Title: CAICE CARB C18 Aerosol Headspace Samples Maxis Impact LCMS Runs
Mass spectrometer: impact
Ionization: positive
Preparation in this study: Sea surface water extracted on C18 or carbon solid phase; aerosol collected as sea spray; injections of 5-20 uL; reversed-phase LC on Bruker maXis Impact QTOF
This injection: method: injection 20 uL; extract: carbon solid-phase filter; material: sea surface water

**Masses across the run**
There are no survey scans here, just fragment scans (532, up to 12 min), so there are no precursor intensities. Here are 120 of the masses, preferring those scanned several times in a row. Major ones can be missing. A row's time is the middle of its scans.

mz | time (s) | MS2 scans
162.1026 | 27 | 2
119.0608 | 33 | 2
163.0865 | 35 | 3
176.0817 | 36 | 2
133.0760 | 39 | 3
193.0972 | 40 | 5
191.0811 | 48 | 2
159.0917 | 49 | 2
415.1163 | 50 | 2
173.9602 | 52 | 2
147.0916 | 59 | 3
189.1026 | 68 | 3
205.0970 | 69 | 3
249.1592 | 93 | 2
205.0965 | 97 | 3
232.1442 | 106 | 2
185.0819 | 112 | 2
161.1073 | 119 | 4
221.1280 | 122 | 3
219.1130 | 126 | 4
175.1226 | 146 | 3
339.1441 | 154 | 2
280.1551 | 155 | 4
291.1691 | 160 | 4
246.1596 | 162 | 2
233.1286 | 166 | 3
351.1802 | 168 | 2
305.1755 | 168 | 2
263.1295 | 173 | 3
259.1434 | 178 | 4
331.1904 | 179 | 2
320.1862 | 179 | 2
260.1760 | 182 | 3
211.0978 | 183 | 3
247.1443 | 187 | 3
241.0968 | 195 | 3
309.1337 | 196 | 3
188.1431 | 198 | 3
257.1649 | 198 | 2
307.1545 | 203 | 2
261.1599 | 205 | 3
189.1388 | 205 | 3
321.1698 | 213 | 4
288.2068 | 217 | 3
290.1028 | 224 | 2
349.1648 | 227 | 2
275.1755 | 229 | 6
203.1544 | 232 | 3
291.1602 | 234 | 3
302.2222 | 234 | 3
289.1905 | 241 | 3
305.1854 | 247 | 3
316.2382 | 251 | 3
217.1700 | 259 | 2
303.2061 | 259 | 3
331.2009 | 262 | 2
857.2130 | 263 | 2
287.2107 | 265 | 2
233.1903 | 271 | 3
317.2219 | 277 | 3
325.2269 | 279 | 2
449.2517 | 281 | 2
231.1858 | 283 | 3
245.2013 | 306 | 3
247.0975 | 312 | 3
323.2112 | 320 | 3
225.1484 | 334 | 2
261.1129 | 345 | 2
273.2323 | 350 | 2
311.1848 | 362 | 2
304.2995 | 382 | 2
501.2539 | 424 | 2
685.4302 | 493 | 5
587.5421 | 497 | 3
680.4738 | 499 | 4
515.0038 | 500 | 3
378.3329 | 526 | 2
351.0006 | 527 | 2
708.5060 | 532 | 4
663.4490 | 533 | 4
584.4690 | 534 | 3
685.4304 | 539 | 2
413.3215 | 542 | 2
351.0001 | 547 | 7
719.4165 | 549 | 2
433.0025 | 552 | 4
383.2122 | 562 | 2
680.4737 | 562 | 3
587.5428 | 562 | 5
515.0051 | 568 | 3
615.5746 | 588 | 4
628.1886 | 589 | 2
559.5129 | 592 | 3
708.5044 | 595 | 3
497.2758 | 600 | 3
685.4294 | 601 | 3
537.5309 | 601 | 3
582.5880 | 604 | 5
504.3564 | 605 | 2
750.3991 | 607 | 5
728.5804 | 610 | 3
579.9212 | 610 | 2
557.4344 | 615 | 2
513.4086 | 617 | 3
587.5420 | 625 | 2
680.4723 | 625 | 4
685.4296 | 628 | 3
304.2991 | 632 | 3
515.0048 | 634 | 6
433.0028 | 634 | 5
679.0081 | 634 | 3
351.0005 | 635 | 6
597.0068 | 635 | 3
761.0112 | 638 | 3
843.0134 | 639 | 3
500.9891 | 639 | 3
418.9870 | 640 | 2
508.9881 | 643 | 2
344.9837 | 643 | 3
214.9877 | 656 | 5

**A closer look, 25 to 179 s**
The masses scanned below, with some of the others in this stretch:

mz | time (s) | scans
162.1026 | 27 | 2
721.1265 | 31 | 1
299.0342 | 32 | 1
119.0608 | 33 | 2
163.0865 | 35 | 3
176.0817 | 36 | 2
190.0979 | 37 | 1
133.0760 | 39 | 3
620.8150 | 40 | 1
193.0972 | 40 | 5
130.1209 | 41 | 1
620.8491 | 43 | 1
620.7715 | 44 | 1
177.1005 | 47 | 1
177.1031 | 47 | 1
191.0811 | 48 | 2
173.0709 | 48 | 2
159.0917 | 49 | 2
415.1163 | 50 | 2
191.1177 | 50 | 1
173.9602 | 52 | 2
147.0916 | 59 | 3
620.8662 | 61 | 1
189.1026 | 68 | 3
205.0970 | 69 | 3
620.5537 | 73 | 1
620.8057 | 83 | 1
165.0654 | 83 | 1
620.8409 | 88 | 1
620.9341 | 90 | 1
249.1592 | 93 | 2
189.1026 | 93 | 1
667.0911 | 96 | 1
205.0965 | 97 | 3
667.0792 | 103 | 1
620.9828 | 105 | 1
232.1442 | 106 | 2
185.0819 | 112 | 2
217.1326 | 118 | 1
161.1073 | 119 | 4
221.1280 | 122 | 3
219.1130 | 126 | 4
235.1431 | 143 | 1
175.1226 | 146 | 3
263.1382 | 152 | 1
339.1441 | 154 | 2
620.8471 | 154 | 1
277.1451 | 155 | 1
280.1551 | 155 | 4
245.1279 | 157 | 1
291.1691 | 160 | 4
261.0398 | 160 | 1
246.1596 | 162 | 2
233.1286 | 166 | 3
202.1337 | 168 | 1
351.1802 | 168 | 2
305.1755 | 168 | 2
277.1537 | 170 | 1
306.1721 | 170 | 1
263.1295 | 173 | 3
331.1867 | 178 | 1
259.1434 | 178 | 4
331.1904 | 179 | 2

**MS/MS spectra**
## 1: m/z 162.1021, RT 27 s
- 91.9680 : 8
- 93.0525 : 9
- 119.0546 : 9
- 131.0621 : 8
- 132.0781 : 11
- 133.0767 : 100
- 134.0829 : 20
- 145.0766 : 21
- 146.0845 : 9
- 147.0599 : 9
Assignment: Likely formula C9H11N3 ([M+H]+, ion C9H12N3+). (p = 0.91).
Annotated peaks:
- 131.0621 C8H7N2+ (CH5N lost)
- 133.0767 C8H9N2+ (CH3N lost)
- 145.0766 C9H9N2+ (NH3 lost)

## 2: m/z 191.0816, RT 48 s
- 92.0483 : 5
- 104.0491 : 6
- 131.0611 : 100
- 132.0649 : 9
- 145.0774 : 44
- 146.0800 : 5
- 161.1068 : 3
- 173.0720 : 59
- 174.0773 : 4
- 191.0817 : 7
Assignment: C10H10N2O2, seen as [M+H]+. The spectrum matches Procodazole, O=C(O)CCc1nc2ccccc2[nH]1 (MSI level 2).
Annotated peaks:
- 92.0483 C6H6N+ (C4H5NO2 lost)
- 104.0491 C7H6N+ (C3H5NO2 lost)
- 131.0611 C8H7N2+ (piece *Cc1nc2ccccc2[nH]1)
- 145.0774 C9H9N2+ (CH2O2 lost)
- 173.0720 C10H9N2O+ (H2O lost)
- 191.0817 C10H11N2O2+ precursor

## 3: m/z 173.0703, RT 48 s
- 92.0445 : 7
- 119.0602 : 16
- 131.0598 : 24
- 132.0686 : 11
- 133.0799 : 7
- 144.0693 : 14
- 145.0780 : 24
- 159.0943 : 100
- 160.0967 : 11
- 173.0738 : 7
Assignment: Elutes with scan 2, and the two masses fit one molecule, C10H10N2O2, as [M+H]+ there and [M+H-H2O]+ here. The ion is then C10H9N2O+.

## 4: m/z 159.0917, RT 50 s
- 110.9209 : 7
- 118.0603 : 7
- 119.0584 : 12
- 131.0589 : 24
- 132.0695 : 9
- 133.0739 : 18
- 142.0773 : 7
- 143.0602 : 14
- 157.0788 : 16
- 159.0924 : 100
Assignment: Tentative composition C10H11N2+.

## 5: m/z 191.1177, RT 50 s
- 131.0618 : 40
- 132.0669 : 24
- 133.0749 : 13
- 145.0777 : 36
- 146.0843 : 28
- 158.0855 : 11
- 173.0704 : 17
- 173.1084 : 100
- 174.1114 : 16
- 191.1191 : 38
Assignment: Likely formula C11H14N2O ([M+H]+, ion C11H15N2O+). (p = 0.80).
Annotated peaks:
- 131.0618 C8H7N2+ (C3H8O lost)
- 133.0749 C8H9N2+ (C3H6O lost)
- 145.0777 C9H9N2+ (C2H6O lost)
- 173.1084 C11H13N2+ (H2O lost)
- 191.1191 C11H15N2O+ precursor

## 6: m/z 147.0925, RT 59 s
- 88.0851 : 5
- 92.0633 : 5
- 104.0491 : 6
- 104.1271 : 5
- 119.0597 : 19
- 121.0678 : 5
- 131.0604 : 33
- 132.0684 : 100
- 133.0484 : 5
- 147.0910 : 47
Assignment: Tentatively 2-Ethylbenzimidazole, CCc1nc2ccccc2[nH]1 (C9H10N2, [M+H]+). (p = 0.63).
Annotated peaks:
- 104.0491 C7H6N+ (C2H5N lost)
- 119.0597 C7H7N2+ (C2H4 lost)
- 131.0604 C8H7N2+ (CH4 lost)
- 147.0910 C9H11N2+ precursor
Ranked candidates for C9H10N2 [M+H]+:
- 2-Ethylbenzimidazole, CCc1nc2ccccc2[nH]1 63%
- something else 37%

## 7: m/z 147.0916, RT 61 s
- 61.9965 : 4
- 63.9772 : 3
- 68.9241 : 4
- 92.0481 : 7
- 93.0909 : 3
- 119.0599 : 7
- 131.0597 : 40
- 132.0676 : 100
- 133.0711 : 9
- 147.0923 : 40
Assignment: Candidate ion formulas, none certain: C9H11N2+, score 0.91. The first would be C9H10N2 as [M+H]+. Under C9H11N2+: assigned ions: 131.0597 C8H7N2+, 119.0599 C7H7N2+, 92.0481 C6H6N+.

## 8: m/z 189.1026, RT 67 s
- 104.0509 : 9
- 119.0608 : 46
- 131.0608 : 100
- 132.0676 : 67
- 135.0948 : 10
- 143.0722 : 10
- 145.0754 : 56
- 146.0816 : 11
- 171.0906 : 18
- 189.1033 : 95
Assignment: Tentatively 4-(1H-benzimidazol-2-yl)butan-2-one, CC(=O)CCc1nc2ccccc2[nH]1 (C11H12N2O, [M+H]+). (p = 0.59).
Annotated peaks:
- 104.0509 C7H6N+ (C4H7NO lost)
- 119.0608 C7H7N2+ (C4H6O lost)
- 131.0608 C8H7N2+ (C3H6O lost)
- 145.0754 C9H9N2+ (C2H4O lost)
- 171.0906 C11H11N2+ (H2O lost)
- 189.1033 C11H13N2O+ precursor
Ranked candidates for C11H12N2O [M+H]+:
- 4-(1H-benzimidazol-2-yl)butan-2-one, CC(=O)CCc1nc2ccccc2[nH]1 59%
- 3-methyl-3,4-dihydro-1H-[1,4]oxazino[4,3-a]benzimidazole, CC1Cn2c(nc3ccccc32)CO1 3%
- something else 38%

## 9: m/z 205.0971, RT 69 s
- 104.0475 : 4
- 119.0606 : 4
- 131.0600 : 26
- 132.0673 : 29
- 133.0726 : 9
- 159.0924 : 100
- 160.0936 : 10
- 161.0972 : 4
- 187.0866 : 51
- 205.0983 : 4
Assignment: Tentatively 4-(1H-benzimidazol-2-yl)butanoic acid, O=C(O)CCCc1nc2ccccc2[nH]1 (C11H12N2O2, [M+H]+). (p = 0.61).
Annotated peaks:
- 119.0606 C7H7N2+ (C4H6O2 lost)
- 131.0600 C8H7N2+ (C3H6O2 lost)
- 159.0924 C10H11N2+ (CH2O2 lost)
- 187.0866 C11H11N2O+ (H2O lost)
- 205.0983 C11H13N2O2+ precursor
Ranked candidates for C11H12N2O2 [M+H]+:
- 4-(1H-benzimidazol-2-yl)butanoic acid, O=C(O)CCCc1nc2ccccc2[nH]1 61%
- 4-(1H-pyrrolo[3,2-c]pyridin-4-yl)butanoic acid, O=C(O)CCCc1nccc2[nH]ccc12 9%
- something else 30%

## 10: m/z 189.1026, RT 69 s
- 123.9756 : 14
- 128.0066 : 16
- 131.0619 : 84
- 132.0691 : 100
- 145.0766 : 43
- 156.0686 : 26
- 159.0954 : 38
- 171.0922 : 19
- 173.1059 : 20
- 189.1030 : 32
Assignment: Likely formula C11H12N2O ([M+H]+, ion C11H13N2O+). (p = 0.81).
Annotated peaks:
- 131.0619 C8H7N2+ (C3H6O lost)
- 145.0766 C9H9N2+ (C2H4O lost)
- 171.0922 C11H11N2+ (H2O lost)
- 189.1030 C11H13N2O+ precursor

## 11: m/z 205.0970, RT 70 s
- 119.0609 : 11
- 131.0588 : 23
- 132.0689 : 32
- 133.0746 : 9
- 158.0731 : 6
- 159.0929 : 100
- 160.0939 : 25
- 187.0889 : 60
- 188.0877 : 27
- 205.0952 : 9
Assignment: Tentatively 4-(1H-benzimidazol-2-yl)butanoic acid, O=C(O)CCCc1nc2ccccc2[nH]1 (C11H12N2O2, [M+H]+). (p = 0.60).
Annotated peaks:
- 119.0609 C7H7N2+ (C4H6O2 lost)
- 131.0588 C8H7N2+ (C3H6O2 lost)
- 159.0929 C10H11N2+ (CH2O2 lost)
- 205.0952 C11H13N2O2+ precursor
Ranked candidates for C11H12N2O2 [M+H]+:
- 4-(1H-benzimidazol-2-yl)butanoic acid, O=C(O)CCCc1nc2ccccc2[nH]1 60%
- 4-(1H-pyrrolo[3,2-c]pyridin-4-yl)butanoic acid, O=C(O)CCCc1nccc2[nH]ccc12 9%
- something else 31%

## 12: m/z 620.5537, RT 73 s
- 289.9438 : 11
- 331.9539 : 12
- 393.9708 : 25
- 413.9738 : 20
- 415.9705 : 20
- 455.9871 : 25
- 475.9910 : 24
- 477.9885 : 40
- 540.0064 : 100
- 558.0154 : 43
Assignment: Likely inorganic or metal-containing ion. (p = 0.80)

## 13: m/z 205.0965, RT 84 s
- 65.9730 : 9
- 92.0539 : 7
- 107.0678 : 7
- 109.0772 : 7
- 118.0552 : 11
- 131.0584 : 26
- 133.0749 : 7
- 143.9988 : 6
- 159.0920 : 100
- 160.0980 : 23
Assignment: Likely formula C11H12N2O2 ([M+H]+, ion C11H13N2O2+). (p = 0.89).
Annotated peaks:
- 109.0772 C6H9N2+ (C5H4O2 lost)
- 133.0749 C8H9N2+ (C3H4O2 lost)
- 159.0920 C10H11N2+ (CH2O2 lost)

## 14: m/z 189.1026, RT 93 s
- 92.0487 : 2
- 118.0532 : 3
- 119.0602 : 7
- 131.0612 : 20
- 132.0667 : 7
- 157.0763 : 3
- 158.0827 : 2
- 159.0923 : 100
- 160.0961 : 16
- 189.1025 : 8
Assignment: Likely formula C11H12N2O ([M+H]+, ion C11H13N2O+). (p = 0.89).
Annotated peaks:
- 119.0602 C7H7N2+ (C4H6O lost)
- 131.0612 C8H7N2+ (C3H6O lost)
- 159.0923 C10H11N2+ (CH2O lost)
- 189.1025 C11H13N2O+ precursor

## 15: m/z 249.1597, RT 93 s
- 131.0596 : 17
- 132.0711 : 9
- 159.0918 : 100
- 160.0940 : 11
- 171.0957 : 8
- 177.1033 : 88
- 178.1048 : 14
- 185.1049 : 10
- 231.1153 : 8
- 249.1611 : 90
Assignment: Candidate ion formulas, none certain: C14H21N2O2+, score 0.15; C12H26O3P+, score 0.10.

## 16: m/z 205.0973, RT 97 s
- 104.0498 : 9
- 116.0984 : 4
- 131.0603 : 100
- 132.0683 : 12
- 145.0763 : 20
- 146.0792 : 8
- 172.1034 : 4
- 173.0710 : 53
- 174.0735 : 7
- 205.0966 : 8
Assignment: Candidate ion formulas, none certain: C11H13N2O2+, score 0.25; C9H18O3P+, score 0.12. Precursor loses CH4O to 173.0710, C2H4O2 to 145.0763.

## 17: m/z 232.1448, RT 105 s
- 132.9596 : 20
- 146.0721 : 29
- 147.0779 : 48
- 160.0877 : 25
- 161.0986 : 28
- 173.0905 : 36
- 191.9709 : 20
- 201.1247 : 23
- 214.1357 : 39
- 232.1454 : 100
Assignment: Precursor loses H2O to 214.1357.

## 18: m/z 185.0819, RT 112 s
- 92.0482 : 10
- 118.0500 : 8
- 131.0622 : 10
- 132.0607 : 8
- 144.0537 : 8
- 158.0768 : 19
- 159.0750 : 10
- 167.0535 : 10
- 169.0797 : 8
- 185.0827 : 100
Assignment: Tentative composition C10H9N4+. A better scan would help confirm this.

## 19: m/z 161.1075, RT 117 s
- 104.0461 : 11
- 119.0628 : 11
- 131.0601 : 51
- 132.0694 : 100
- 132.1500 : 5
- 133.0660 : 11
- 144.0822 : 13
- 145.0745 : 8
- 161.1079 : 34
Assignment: [M+H]+ of C10H12N2, probably 2-propyl-1H-benzimidazole, CCCc1nc2ccccc2[nH]1. (p = 0.81).
Annotated peaks:
- 131.0601 C8H7N2+ (C2H6 lost)
- 144.0822 C10H10N+ (NH3 lost)
- 145.0745 C9H9N2+ (CH4 lost)
- 161.1079 C10H13N2+ precursor
Ranked candidates for C10H12N2 [M+H]+:
- 2-propyl-1H-benzimidazole, CCCc1nc2ccccc2[nH]1 81%
- something else 19%

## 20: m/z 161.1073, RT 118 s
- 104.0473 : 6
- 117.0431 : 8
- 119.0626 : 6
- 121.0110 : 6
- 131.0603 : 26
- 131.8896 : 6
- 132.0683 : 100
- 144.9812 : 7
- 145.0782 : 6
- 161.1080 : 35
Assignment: [M+H]+ of C10H12N2, probably 2-propyl-1H-benzimidazole, CCCc1nc2ccccc2[nH]1. A better scan would help confirm this. (p = 0.77).
Annotated peaks:
- 117.0431 C7H5N2+ (C3H8 lost)
- 131.0603 C8H7N2+ (C2H6 lost)
- 161.1080 C10H13N2+ precursor
Ranked candidates for C10H12N2 [M+H]+:
- 2-propyl-1H-benzimidazole, CCCc1nc2ccccc2[nH]1 77%
- something else 23%

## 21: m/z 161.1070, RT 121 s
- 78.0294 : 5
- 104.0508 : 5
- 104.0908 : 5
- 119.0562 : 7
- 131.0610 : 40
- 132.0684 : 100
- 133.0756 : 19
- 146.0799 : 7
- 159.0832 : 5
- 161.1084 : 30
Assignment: Likely formula C10H12N2 ([M+H]+, ion C10H13N2+). (p = 0.90).
Annotated peaks:
- 104.0508 C7H6N+ (C3H7N lost)
- 131.0610 C8H7N2+ (C2H6 lost)
- 133.0756 C8H9N2+ (C2H4 lost)
- 161.1084 C10H13N2+ precursor
Ranked candidates for C10H12N2 [M+H]+:
- 2-propyl-1H-benzimidazole, CCCc1nc2ccccc2[nH]1 24%
- something else 76%

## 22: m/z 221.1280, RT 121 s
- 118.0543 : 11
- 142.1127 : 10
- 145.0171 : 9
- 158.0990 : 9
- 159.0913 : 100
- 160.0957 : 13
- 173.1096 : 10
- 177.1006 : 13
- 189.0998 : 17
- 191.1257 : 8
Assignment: Tentative composition C12H17N2O2+. (p = 0.57).
Annotated peaks:
- 159.0913 C10H11N2+ (C2H6O2 lost)
- 177.1006 C10H13N2O+ (C2H4O lost)

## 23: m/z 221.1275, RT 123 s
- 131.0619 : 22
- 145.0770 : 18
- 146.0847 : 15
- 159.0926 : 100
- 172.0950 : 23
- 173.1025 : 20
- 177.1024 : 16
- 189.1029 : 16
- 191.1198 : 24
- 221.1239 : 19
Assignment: Tentative composition C12H17N2O2+. (p = 0.78).
Annotated peaks:
- 131.0619 C8H7N2+ (C4H10O2 lost)
- 145.0770 C9H9N2+ (C3H8O2 lost)
- 159.0926 C10H11N2+ (C2H6O2 lost)
- 177.1024 C10H13N2O+ (C2H4O lost)
- 189.1029 C11H13N2O+ (CH4O lost)
- 191.1198 C11H15N2O+ (CH2O lost)
Ranked candidates for C12H16N2O2 [M+H]+:
- 3-[1-(methoxymethyl)benzimidazol-2-yl]propan-1-ol, COCn1c(CCCO)nc2ccccc21 10%
- something else 90%

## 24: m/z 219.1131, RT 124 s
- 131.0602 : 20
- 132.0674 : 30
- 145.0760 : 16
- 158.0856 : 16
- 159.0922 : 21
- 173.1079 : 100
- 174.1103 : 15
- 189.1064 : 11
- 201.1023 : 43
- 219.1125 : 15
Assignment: Tentatively 5-(1H-benzimidazol-2-yl)pentanoic acid, O=C(O)CCCCc1nc2ccccc2[nH]1 (C12H14N2O2, [M+H]+). (p = 0.51).
Annotated peaks:
- 131.0602 C8H7N2+ (C4H8O2 lost)
- 145.0760 C9H9N2+ (C3H6O2 lost)
- 159.0922 C10H11N2+ (C2H4O2 lost)
- 173.1079 C11H13N2+ (CH2O2 lost)
- 201.1023 C12H13N2O+ (H2O lost)
- 219.1125 C12H15N2O2+ precursor
Ranked candidates for C12H14N2O2 [M+H]+:
- 5-(1H-benzimidazol-2-yl)pentanoic acid, O=C(O)CCCCc1nc2ccccc2[nH]1 51%
- 5-pyrazolo[1,5-a]pyridin-2-ylpentanoic acid, O=C(O)CCCCc1cc2ccccn2n1 3%
- something else 46%

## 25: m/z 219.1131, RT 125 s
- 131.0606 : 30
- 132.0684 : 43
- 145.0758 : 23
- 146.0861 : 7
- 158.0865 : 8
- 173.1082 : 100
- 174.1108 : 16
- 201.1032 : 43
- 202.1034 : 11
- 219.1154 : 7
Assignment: Tentatively 5-(1H-benzimidazol-2-yl)pentanoic acid, O=C(O)CCCCc1nc2ccccc2[nH]1 (C12H14N2O2, [M+H]+). (p = 0.53).
Annotated peaks:
- 131.0606 C8H7N2+ (C4H8O2 lost)
- 145.0758 C9H9N2+ (C3H6O2 lost)
- 173.1082 C11H13N2+ (CH2O2 lost)
- 201.1032 C12H13N2O+ (H2O lost)
- 219.1154 C12H15N2O2+ precursor
Ranked candidates for C12H14N2O2 [M+H]+:
- 5-(1H-benzimidazol-2-yl)pentanoic acid, O=C(O)CCCCc1nc2ccccc2[nH]1 53%
- 5-pyrazolo[1,5-a]pyridin-2-ylpentanoic acid, O=C(O)CCCCc1cc2ccccn2n1 3%
- something else 44%

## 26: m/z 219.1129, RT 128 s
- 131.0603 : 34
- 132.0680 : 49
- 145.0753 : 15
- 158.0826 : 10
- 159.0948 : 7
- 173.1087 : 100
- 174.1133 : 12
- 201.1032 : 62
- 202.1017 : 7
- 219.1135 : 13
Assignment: Tentatively 5-(1H-benzimidazol-2-yl)pentanoic acid, O=C(O)CCCCc1nc2ccccc2[nH]1 (C12H14N2O2, [M+H]+). (p = 0.53). Likely class: Benzimidazoles.
Annotated peaks:
- 131.0603 C8H7N2+ (C4H8O2 lost)
- 145.0753 C9H9N2+ (C3H6O2 lost)
- 173.1087 C11H13N2+ (CH2O2 lost)
- 201.1032 C12H13N2O+ (H2O lost)
- 219.1135 C12H15N2O2+ precursor
Ranked candidates for C12H14N2O2 [M+H]+:
- 5-(1H-benzimidazol-2-yl)pentanoic acid, O=C(O)CCCCc1nc2ccccc2[nH]1 53%
- 5-pyrazolo[1,5-a]pyridin-2-ylpentanoic acid, O=C(O)CCCCc1cc2ccccn2n1 3%
- something else 44%

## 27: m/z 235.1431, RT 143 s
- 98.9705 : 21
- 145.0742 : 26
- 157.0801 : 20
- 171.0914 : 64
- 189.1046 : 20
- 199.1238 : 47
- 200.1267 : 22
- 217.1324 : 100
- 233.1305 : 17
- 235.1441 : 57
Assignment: Tentative composition C13H19N2O2+. Much of the strong signal is not assigned to this ion.

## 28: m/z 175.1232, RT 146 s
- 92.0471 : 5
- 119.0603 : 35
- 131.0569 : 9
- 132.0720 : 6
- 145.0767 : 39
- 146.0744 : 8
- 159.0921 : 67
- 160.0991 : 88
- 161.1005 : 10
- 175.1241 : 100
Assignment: Likely formula C11H14N2 ([M+H]+, ion C11H15N2+). A better scan would help confirm this. (p = 0.83).
Annotated peaks:
- 119.0603 C7H7N2+ (C4H8 lost)
- 145.0767 C9H9N2+ (C2H6 lost)
- 159.0921 C10H11N2+ (CH4 lost)
- 175.1241 C11H15N2+ precursor
Ranked candidates for C11H14N2 [M+H]+:
- 2-tert-butyl-1H-benzimidazole, CC(C)(C)c1nc2ccccc2[nH]1 30%
- 2-tert-butyl-1H-pyrrolo[2,3-b]pyridine, CC(C)(C)c1cc2cccnc2[nH]1 4%
- something else 66%

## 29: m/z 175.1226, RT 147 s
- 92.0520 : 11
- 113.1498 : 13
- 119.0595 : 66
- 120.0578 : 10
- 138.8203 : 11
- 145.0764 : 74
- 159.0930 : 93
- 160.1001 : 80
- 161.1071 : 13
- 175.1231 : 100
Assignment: Likely formula C11H14N2 ([M+H]+, ion C11H15N2+). A better scan would help confirm this. (p = 0.79).
Annotated peaks:
- 119.0595 C7H7N2+ (C4H8 lost)
- 145.0764 C9H9N2+ (C2H6 lost)
- 159.0930 C10H11N2+ (CH4 lost)
- 161.1071 C10H13N2+ (CH2 lost)
- 175.1231 C11H15N2+ precursor

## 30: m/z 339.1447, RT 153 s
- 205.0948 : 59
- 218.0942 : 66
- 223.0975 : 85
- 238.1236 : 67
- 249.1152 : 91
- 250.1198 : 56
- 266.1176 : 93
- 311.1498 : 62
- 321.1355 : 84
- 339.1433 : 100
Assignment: Candidate ion formulas, none certain: C18H19N4O3+, score 0.60. The first would be C18H18N4O3 as [M+H]+. Under C18H19N4O3+: assigned product ions: 321.1355 C18H17N4O2+, 311.1498 C17H19N4O2+, 266.1176 C17H16NO2+, 249.1152 C15H13N4+, 238.1236 C16H16NO+, 223.0975 C13H11N4+, 205.0948 C11H13N2O2+. Precursor loses H2O to 321.1355, CO to 311.1498.

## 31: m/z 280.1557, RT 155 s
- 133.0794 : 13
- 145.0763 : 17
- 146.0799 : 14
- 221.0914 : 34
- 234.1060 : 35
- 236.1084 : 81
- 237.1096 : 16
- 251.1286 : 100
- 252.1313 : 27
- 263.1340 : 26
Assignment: Candidate ion formulas, none certain: C15H23ClN3+, score 0.19. Small ions: 146.0799 C6H12NO3+.

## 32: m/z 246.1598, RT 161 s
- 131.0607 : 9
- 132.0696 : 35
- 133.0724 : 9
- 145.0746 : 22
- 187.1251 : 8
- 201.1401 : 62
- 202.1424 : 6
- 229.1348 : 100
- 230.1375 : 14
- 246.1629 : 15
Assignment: Tentative composition C14H20N3O+. (p = 0.69).
Annotated peaks:
- 131.0607 C8H7N2+ (C6H13NO lost)
- 145.0746 C9H9N2+ (C5H11NO lost)
- 187.1251 C12H15N2+ (C2H5NO lost)
- 201.1401 C13H17N2+ (CH3NO lost)
- 229.1348 C14H17N2O+ (NH3 lost)
- 246.1629 C14H20N3O+ precursor

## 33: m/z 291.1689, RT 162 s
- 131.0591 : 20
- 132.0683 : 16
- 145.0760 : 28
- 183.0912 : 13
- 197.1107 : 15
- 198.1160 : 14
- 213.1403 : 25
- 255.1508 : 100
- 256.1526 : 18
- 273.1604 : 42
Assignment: Likely formula C16H22N2O3 ([M+H]+, ion C16H23N2O3+). (p = 0.86).
Annotated peaks:
- 131.0591 C8H7N2+ (C8H16O3 lost)
- 145.0760 C9H9N2+ (C7H14O3 lost)
- 213.1403 C14H17N2+ (C2H6O3 lost)
- 255.1508 C16H19N2O+ (2 H2O lost)
- 273.1604 C16H21N2O2+ (H2O lost)

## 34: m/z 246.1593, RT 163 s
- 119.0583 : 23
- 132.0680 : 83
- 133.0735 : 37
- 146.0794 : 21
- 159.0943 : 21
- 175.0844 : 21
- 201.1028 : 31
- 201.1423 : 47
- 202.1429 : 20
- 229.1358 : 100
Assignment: Tentative composition C14H20N3O+. Much of the strong signal is not assigned to this ion.

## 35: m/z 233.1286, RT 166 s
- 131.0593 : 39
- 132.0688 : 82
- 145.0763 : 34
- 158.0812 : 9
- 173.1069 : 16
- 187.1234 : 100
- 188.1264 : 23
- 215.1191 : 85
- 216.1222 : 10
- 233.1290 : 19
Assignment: Tentatively Pirmagrel, O=C(O)CCCCCc1cccc2cncn12 or a related isomer (C13H16N2O2, [M+H]+). (p = 0.61).
Annotated peaks:
- 131.0593 C8H7N2+ (C5H10O2 lost)
- 145.0763 C9H9N2+ (C4H8O2 lost)
- 173.1069 C11H13N2+ (C2H4O2 lost)
- 187.1234 C12H15N2+ (CH2O2 lost)
- 215.1191 C13H15N2O+ (H2O lost)
- 233.1290 C13H17N2O2+ precursor
Ranked candidates for C13H16N2O2 [M+H]+:
- Pirmagrel, O=C(O)CCCCCc1cccc2cncn12 49%
- something else 51%

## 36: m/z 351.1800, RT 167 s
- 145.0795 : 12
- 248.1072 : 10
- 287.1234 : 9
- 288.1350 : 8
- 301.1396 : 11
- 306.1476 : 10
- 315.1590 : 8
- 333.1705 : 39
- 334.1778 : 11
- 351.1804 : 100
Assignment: Tentative composition C19H27O6+. This spectrum alone may not be enough to confirm it. (p = 0.68).
Annotated peaks:
- 315.1590 C19H23O4+ (2 H2O lost)
- 333.1705 C19H25O5+ (H2O lost)
- 351.1804 C19H27O6+ precursor

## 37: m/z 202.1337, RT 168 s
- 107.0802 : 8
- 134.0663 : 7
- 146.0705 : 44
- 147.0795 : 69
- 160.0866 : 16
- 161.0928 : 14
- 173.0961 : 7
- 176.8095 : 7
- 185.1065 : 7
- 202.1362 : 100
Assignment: Likely formula C12H15N3 ([M+H]+, ion C12H16N3+). A better scan would help confirm this. (p = 0.77).
Annotated peaks:
- 146.0705 C8H8N3+ (C4H8 lost)
- 160.0866 C9H10N3+ (C3H6 lost)
- 185.1065 C12H13N2+ (NH3 lost)
- 202.1362 C12H16N3+ precursor

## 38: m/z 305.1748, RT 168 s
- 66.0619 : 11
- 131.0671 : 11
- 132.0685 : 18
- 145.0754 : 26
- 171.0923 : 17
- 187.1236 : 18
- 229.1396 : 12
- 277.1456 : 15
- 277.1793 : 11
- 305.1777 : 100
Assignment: Precursor loses CO to 277.1793, C2H4 to 277.1456.

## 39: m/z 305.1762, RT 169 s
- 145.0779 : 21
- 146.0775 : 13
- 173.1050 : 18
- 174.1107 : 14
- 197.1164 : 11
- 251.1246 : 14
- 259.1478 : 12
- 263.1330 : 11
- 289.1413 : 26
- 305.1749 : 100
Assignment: Precursor loses C3H6 to 263.1330.

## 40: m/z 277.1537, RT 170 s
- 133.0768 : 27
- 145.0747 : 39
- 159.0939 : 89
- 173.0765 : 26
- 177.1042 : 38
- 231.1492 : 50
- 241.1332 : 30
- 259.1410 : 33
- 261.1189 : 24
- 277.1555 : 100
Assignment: Tentative composition C15H21N2O3+. (p = 0.68).
Annotated peaks:
- 133.0768 C8H9N2+ (C7H12O3 lost)
- 145.0747 C9H9N2+ (C6H12O3 lost)
- 177.1042 C10H13N2O+ (C5H8O2 lost)
- 231.1492 C14H19N2O+ (CH2O2 lost)
- 241.1332 C15H17N2O+ (2 H2O lost)
- 259.1410 C15H19N2O2+ (H2O lost)
- 277.1555 C15H21N2O3+ precursor

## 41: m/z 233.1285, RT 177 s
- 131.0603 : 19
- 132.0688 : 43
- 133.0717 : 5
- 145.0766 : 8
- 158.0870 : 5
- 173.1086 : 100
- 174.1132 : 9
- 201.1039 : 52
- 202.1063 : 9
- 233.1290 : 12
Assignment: Likely formula C13H16N2O2 ([M+H]+, ion C13H17N2O2+). (p = 0.98).
Annotated peaks:
- 131.0603 C8H7N2+ (C5H10O2 lost)
- 145.0766 C9H9N2+ (C4H8O2 lost)
- 173.1086 C11H13N2+ (C2H4O2 lost)
- 201.1039 C12H13N2O+ (CH4O lost)
- 233.1290 C13H17N2O2+ precursor
Ranked candidates for C13H16N2O2 [M+H]+:
- methyl 5-(1H-benzimidazol-2-yl)pentanoate, COC(=O)CCCCc1nc2ccccc2[nH]1 13%
- something else 87%

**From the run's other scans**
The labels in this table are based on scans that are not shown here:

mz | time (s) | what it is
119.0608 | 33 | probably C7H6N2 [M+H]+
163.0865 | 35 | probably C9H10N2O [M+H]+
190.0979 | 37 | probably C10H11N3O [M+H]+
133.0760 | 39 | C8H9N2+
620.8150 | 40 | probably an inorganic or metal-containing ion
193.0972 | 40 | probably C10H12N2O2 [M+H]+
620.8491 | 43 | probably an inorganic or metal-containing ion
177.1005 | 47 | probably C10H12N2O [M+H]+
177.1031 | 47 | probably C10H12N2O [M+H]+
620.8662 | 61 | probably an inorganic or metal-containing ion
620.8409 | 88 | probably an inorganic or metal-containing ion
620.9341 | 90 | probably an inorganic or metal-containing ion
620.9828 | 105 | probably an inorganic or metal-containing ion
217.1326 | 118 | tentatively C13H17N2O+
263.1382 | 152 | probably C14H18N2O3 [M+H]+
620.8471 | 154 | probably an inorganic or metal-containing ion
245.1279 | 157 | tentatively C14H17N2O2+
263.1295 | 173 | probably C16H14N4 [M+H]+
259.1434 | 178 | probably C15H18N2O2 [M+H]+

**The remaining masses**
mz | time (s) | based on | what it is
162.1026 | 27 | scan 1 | probably C9H11N3 [M+H]+
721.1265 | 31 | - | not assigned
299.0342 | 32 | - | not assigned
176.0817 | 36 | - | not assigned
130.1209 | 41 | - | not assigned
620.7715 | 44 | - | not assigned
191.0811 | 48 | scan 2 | putatively Procodazole, C10H10N2O2 [M+H]+
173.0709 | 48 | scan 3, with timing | probably [M+H-H2O]+ of the molecule that gives 191.0811 (putatively Procodazole)
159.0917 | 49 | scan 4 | tentatively C10H11N2+
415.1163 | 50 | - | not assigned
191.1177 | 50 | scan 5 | probably C11H14N2O [M+H]+
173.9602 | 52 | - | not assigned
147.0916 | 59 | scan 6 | tentatively 2-Ethylbenzimidazole, C9H10N2 [M+H]+
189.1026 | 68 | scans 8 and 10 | tentatively 4-(1H-benzimidazol-2-yl)butan-2-one, C11H12N2O [M+H]+
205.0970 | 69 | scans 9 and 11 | tentatively 4-(1H-benzimidazol-2-yl)butanoic acid, C11H12N2O2 [M+H]+
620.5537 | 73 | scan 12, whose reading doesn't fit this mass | not assigned
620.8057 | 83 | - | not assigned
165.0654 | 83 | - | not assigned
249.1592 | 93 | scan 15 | not assigned
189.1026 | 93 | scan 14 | probably C11H12N2O [M+H]+
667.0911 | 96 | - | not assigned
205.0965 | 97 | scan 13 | probably C11H12N2O2 [M+H]+
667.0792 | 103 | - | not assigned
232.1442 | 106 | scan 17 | not assigned
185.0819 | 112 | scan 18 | tentatively C10H9N4+
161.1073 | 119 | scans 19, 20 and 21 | likely 2-propyl-1H-benzimidazole, C10H12N2 [M+H]+
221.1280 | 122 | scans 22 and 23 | tentatively C12H17N2O2+
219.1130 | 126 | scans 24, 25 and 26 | tentatively 5-(1H-benzimidazol-2-yl)pentanoic acid, C12H14N2O2 [M+H]+
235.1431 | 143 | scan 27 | tentatively C13H19N2O2+ (the spectrum may be mixed)
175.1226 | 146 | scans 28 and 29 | probably C11H14N2 [M+H]+
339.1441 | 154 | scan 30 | not assigned
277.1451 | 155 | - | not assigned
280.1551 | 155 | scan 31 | not assigned
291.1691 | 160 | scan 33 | probably C16H22N2O3 [M+H]+
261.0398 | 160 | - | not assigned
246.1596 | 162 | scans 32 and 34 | tentatively C14H20N3O+
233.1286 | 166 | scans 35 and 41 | tentatively Pirmagrel or an isomer, C13H16N2O2 [M+H]+
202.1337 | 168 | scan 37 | probably C12H15N3 [M+H]+
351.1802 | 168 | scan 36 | tentatively C19H27O6+
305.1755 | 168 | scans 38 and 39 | not assigned
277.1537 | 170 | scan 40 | tentatively C15H21N2O3+
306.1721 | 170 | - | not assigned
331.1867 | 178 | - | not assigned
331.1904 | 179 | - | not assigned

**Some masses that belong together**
- At 48 s, 2 masses probably come from one molecule, putatively Procodazole (C10H10N2O2): 191.0811 [M+H]+ and 173.0709 [M+H-H2O]+.